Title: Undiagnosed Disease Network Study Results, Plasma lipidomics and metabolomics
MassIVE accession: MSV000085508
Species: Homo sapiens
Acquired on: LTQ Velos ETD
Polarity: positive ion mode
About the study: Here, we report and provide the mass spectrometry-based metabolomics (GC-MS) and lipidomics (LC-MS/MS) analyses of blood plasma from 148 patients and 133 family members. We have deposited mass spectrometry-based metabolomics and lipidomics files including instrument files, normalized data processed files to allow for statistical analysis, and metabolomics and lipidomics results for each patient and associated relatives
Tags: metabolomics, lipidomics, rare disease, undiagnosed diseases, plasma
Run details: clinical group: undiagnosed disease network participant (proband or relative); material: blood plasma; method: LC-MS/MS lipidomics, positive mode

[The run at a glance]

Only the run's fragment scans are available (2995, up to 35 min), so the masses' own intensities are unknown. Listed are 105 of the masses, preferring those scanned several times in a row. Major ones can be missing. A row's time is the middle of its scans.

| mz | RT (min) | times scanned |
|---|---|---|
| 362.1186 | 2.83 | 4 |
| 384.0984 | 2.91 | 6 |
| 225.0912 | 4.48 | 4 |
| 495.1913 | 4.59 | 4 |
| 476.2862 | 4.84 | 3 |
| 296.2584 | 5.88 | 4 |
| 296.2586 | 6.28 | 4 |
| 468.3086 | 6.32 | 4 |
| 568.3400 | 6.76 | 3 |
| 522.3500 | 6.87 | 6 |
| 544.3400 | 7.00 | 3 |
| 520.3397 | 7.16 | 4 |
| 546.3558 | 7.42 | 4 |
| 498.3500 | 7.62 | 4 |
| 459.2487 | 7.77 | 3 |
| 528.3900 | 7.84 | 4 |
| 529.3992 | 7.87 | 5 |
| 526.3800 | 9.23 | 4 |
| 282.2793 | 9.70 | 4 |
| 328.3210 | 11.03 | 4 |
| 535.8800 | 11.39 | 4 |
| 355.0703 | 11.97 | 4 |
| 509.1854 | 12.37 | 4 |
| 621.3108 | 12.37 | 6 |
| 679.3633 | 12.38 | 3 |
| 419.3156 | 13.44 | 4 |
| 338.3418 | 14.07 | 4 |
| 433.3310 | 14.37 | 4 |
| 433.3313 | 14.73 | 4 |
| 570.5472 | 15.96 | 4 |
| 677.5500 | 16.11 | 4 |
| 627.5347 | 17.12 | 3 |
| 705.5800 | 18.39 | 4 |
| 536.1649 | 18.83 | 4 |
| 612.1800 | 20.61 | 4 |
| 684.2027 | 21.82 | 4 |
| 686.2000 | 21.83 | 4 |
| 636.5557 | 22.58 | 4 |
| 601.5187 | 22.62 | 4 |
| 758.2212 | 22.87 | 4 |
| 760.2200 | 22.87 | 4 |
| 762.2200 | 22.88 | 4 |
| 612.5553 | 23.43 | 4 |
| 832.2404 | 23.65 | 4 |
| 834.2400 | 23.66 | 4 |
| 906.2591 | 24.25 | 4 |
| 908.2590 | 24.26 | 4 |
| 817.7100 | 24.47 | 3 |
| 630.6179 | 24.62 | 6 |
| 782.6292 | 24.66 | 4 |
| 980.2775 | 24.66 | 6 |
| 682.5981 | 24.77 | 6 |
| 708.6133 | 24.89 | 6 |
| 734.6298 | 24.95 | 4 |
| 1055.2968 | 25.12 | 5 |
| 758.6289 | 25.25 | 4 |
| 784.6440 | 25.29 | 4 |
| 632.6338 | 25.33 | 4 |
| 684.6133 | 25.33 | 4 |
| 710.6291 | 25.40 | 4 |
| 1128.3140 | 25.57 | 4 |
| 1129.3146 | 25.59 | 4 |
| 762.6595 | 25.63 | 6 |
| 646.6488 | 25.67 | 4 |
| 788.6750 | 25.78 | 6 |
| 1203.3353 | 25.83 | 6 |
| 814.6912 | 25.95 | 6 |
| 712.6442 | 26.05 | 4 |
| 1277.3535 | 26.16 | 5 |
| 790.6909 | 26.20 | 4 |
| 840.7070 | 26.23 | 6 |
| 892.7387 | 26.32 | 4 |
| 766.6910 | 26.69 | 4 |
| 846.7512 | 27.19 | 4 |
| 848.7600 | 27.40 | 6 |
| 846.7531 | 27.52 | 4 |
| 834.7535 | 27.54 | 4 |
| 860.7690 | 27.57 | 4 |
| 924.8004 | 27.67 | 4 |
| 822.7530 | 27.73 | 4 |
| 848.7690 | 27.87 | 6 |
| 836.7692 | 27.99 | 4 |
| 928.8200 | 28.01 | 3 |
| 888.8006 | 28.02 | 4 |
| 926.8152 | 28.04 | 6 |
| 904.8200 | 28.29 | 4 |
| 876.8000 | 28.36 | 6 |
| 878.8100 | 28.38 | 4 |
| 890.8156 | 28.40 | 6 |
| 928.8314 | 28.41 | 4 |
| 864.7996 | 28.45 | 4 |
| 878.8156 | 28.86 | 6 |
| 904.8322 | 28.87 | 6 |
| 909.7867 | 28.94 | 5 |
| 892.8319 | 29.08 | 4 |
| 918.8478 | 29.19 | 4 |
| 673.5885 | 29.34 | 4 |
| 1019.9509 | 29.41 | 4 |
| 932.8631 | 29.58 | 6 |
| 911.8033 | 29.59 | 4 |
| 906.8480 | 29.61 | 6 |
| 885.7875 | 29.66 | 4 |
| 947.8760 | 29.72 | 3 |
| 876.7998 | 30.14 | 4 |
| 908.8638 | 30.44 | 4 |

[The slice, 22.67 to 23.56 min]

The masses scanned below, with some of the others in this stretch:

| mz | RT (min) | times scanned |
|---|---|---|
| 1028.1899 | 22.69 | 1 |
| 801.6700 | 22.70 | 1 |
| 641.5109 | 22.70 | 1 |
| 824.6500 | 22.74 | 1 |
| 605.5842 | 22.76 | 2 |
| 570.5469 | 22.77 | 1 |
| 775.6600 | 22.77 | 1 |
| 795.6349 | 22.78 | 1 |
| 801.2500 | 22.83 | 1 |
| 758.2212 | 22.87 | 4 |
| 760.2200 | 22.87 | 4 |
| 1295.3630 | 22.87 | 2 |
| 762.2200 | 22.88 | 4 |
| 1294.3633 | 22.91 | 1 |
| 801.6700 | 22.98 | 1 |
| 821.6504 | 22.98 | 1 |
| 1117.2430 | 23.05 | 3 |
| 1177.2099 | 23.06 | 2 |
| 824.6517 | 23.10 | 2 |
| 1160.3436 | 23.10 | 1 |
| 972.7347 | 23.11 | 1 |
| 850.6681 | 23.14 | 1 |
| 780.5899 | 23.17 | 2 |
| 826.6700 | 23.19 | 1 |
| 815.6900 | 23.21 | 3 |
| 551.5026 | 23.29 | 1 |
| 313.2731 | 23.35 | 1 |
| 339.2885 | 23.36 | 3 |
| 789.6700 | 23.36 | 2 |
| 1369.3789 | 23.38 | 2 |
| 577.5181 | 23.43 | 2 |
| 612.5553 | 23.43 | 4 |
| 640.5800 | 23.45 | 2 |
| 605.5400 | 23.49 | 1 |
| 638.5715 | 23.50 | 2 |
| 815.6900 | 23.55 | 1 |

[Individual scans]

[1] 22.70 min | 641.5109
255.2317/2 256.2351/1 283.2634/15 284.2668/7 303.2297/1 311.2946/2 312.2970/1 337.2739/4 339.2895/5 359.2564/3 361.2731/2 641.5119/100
C39H70NaO5+; most likely C39H70O5 as [M+Na]+. No structure assigned. Likely class: Glycerolipids.
Peaks:
641.5119 precursor
339.2895 C21H39O3+
337.2739 C21H37O3+
311.2946 C20H39O2+
303.2297 C18H32NaO2+
283.2634 C18H35O2+
255.2317 C16H31O2+

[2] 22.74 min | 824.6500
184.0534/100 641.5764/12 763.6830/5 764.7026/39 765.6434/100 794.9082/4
Tentative composition C48H91NO7P+. This scan alone may not settle the call.

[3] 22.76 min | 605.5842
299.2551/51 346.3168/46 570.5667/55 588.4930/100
Reads as inorganic or metal-containing ion. This scan alone may not settle the call.

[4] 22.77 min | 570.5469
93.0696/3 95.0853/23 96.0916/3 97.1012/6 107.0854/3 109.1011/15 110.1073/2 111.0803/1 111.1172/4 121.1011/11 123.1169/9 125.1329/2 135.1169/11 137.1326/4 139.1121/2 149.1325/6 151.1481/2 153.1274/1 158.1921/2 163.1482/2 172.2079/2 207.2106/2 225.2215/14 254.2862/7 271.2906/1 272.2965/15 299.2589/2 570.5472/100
Fragments with one fitting formula: 163.1482 C12H19+, 153.1274 C10H17O+, 151.1481 C11H19+, 149.1325 C11H17+, 139.1121 C9H15O+, 137.1326 C10H17+, 135.1169 C10H15+, 125.1329 C9H17+, 123.1169 C9H15+, 121.1011 C9H13+, 111.1172 C8H15+, 109.1011 C8H13+, 107.0854 C8H11+, 97.1012 C7H13+, 95.0853 C7H11+, 93.0696 C7H9+. No confident formula. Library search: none.

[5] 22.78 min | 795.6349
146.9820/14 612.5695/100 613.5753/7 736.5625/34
C44H89N2NaO6P+; most likely C44H89N2O6P as [M+Na]+. No structure assigned. Likely class: Sphingolipids.
Peaks:
736.5625 C41H80NNaO6P+ (loss of C3H9N)
146.9820 C2H5NaO4P+

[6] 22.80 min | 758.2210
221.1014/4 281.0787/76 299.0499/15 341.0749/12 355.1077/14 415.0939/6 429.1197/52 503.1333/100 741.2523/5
Reads as siloxane background ion. This scan alone may not settle the call.

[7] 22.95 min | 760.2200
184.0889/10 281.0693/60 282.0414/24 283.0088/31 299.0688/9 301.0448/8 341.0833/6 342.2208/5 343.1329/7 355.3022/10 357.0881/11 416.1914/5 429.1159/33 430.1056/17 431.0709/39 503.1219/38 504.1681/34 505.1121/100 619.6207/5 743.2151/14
Reads as siloxane background ion. This scan alone may not settle the call.

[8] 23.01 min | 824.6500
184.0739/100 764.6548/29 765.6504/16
Lipid: PC O-40:4 (C48H90NO7P, [M+H]+).
Peaks:
765.6504 C47H90O5P+ (loss of CHNO2)
184.0739 C5H15NO4P+

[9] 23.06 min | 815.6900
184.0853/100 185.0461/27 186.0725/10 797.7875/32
Tentatively the lipid SM 42:2;O2 (C47H93N2O6P, [M+H]+). What was isolated is the M+2 isotope of that ion.

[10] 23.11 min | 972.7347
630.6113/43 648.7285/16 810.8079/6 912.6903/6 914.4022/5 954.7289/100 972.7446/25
Probably Hex2Cer 42:2;O2, C54H101NO13, as [M+H]+. This scan alone may not settle the call.
Peaks:
972.7446 precursor
954.7289 C54H100NO12+ (loss of H2O)

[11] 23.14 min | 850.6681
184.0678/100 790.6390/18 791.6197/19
Tentative composition C50H93NO7P+. Much of the strong signal is not assigned to this ion.

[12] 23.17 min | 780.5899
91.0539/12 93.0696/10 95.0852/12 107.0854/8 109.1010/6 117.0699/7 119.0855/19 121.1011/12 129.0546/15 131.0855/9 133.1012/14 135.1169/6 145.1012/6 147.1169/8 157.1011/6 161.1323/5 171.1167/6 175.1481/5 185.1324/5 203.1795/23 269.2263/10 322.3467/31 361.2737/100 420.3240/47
Composition C45H83NO7P+; not identified further. Likely class: Glycerophospholipids.
Peaks:
361.2737 C23H37O3+
322.3467 C22H44N+
269.2263 C20H29+
203.1795 C15H23+
185.1324 C14H17+
175.1481 C13H19+
171.1167 C13H15+
161.1323 C12H17+
157.1011 C12H13+
147.1169 C11H15+
145.1012 C11H13+
135.1169 C10H15+
133.1012 C10H13+
131.0855 C10H11+
129.0546 C6H9O3+
121.1011 C9H13+
119.0855 C9H11+
117.0699 C9H9+
109.1010 C8H13+
107.0854 C8H11+
95.0852 C7H11+
93.0696 C7H9+
91.0539 C7H7+

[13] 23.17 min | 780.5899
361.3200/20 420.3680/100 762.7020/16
Tentative composition C45H83NO7P+. This scan alone may not settle the call.

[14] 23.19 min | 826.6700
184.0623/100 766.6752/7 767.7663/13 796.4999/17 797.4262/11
Tentative composition C48H93NO7P+. This scan alone may not settle the call. Much of the strong signal is not assigned to this ion.

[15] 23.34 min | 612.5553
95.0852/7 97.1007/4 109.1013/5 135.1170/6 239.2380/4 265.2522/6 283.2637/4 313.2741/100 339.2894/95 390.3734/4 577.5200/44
Lipid: DG 16:0_18:1 (C37H70O5, [M+NH4]+).
Peaks:
577.5200 C37H69O4+ (loss of H2O + NH3)
339.2894 C21H39O3+
313.2741 C19H37O3+
283.2637 C18H35O2+
265.2522 C18H33O+
239.2380 C16H31O+
135.1170 C10H15+
109.1013 C8H13+
97.1007 C7H13+
95.0852 C7H11+

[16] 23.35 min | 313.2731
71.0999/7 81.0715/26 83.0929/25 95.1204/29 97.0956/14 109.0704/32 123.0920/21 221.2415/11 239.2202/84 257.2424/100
Composition C19H37O3+; not identified further. This scan alone may not settle the call.

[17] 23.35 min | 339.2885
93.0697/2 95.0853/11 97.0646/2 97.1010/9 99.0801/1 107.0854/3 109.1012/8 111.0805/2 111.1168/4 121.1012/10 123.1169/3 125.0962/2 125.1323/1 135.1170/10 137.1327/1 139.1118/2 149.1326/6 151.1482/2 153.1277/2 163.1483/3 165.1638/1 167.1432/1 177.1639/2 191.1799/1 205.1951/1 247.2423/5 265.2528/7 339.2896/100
Composition C21H39O3+; not identified further.
Peaks:
339.2896 precursor
265.2528 C18H33O+ (loss of C3H6O2)
247.2423 C18H31+ (loss of C3H8O3)
205.1951 C15H25+
191.1799 C14H23+
177.1639 C13H21+
167.1432 C11H19O+
165.1638 C12H21+
163.1483 C12H19+
153.1277 C10H17O+
151.1482 C11H19+
149.1326 C11H17+
139.1118 C9H15O+
137.1327 C10H17+
135.1170 C10H15+
125.1323 C9H17+
125.0962 C8H13O+
123.1169 C9H15+
121.1012 C9H13+
111.1168 C8H15+
111.0805 C7H11O+
109.1012 C8H13+
107.0854 C8H11+
99.0801 C6H11O+
97.1010 C7H13+
97.0646 C6H9O+
95.0853 C7H11+
93.0697 C7H9+

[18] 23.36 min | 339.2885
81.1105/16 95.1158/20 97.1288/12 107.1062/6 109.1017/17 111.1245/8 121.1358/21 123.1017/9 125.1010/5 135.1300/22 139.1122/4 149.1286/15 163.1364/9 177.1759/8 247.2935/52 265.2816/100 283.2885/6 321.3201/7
Tentative composition C21H39O3+. This scan alone may not settle the call.

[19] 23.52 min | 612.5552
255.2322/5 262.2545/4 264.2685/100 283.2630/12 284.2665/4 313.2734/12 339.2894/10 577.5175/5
Composition C37H74NO5+; not identified further. Likely class: Glycerolipids.
Peaks:
577.5175 C37H69O4+ (loss of H2O + NH3)
339.2894 C21H39O3+
313.2734 C19H37O3+
283.2630 C18H35O2+
264.2685 C18H34N+
255.2322 C16H31O2+

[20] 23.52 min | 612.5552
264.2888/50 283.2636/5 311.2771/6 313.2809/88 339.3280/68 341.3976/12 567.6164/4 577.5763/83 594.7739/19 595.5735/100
Composition C37H74NO5+; not identified further. This scan alone may not settle the call. Much of the strong signal is not assigned to this ion.

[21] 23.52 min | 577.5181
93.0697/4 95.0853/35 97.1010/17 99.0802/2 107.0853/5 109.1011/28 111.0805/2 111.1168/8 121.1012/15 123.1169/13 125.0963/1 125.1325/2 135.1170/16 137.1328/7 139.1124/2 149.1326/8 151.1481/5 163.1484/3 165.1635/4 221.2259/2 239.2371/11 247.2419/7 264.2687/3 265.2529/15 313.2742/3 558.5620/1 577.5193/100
Composition C37H69O4+; not identified further. Likely class: Glycerolipids.
Peaks:
577.5193 precursor
313.2742 C19H37O3+
265.2529 C18H33O+
247.2419 C18H31+
239.2371 C16H31O+
221.2259 C16H29+
165.1635 C12H21+
163.1484 C12H19+
151.1481 C11H19+
149.1326 C11H17+
139.1124 C9H15O+
137.1328 C10H17+
135.1170 C10H15+
125.1325 C9H17+
125.0963 C8H13O+
123.1169 C9H15+
121.1012 C9H13+
111.1168 C8H15+
111.0805 C7H11O+
109.1011 C8H13+
107.0853 C8H11+
99.0802 C6H11O+
97.1010 C7H13+
95.0853 C7H11+
93.0697 C7H9+

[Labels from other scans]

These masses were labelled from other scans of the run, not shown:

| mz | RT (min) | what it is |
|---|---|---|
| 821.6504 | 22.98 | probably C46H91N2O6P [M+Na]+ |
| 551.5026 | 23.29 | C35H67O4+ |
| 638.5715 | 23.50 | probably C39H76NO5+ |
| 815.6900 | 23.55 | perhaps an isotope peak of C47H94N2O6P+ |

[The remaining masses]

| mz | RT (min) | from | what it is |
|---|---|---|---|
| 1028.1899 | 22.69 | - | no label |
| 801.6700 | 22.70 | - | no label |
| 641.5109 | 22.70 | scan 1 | probably C39H70O5 [M+Na]+ |
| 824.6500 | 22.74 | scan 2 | tentatively C48H91NO7P+ |
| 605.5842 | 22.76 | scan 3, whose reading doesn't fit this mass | no label |
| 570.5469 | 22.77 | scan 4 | no label |
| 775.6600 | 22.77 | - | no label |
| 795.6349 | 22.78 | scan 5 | probably C44H89N2O6P [M+Na]+ |
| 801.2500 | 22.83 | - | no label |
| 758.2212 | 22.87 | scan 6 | probably a siloxane background ion |
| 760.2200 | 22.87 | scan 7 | probably a siloxane background ion |
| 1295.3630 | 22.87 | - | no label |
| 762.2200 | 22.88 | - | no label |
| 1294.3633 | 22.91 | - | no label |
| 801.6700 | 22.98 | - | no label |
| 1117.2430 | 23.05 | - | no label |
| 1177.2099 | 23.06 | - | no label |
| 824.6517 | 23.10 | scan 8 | PC O-40:4, C48H90NO7P [M+H]+ |
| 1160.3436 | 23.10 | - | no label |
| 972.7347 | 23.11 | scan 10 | likely Hex2Cer 42:2;O2, C54H101NO13 [M+H]+ |
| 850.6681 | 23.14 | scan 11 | tentatively C50H93NO7P+ (the spectrum may be mixed) |
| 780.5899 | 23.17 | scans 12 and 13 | C45H83NO7P+ |
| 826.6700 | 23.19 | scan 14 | tentatively C48H93NO7P+ (the spectrum may be mixed) |
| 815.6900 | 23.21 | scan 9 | perhaps an isotope peak of C47H94N2O6P+ |
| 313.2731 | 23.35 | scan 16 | probably C19H37O3+ |
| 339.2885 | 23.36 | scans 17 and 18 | C21H39O3+ |
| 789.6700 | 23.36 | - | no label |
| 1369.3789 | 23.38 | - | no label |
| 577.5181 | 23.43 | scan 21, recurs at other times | C37H69O4+ (perhaps background, or a peak's tail) |
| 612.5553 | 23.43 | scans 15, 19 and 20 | DG 16:0_18:1, C37H70O5 [M+NH4]+ |
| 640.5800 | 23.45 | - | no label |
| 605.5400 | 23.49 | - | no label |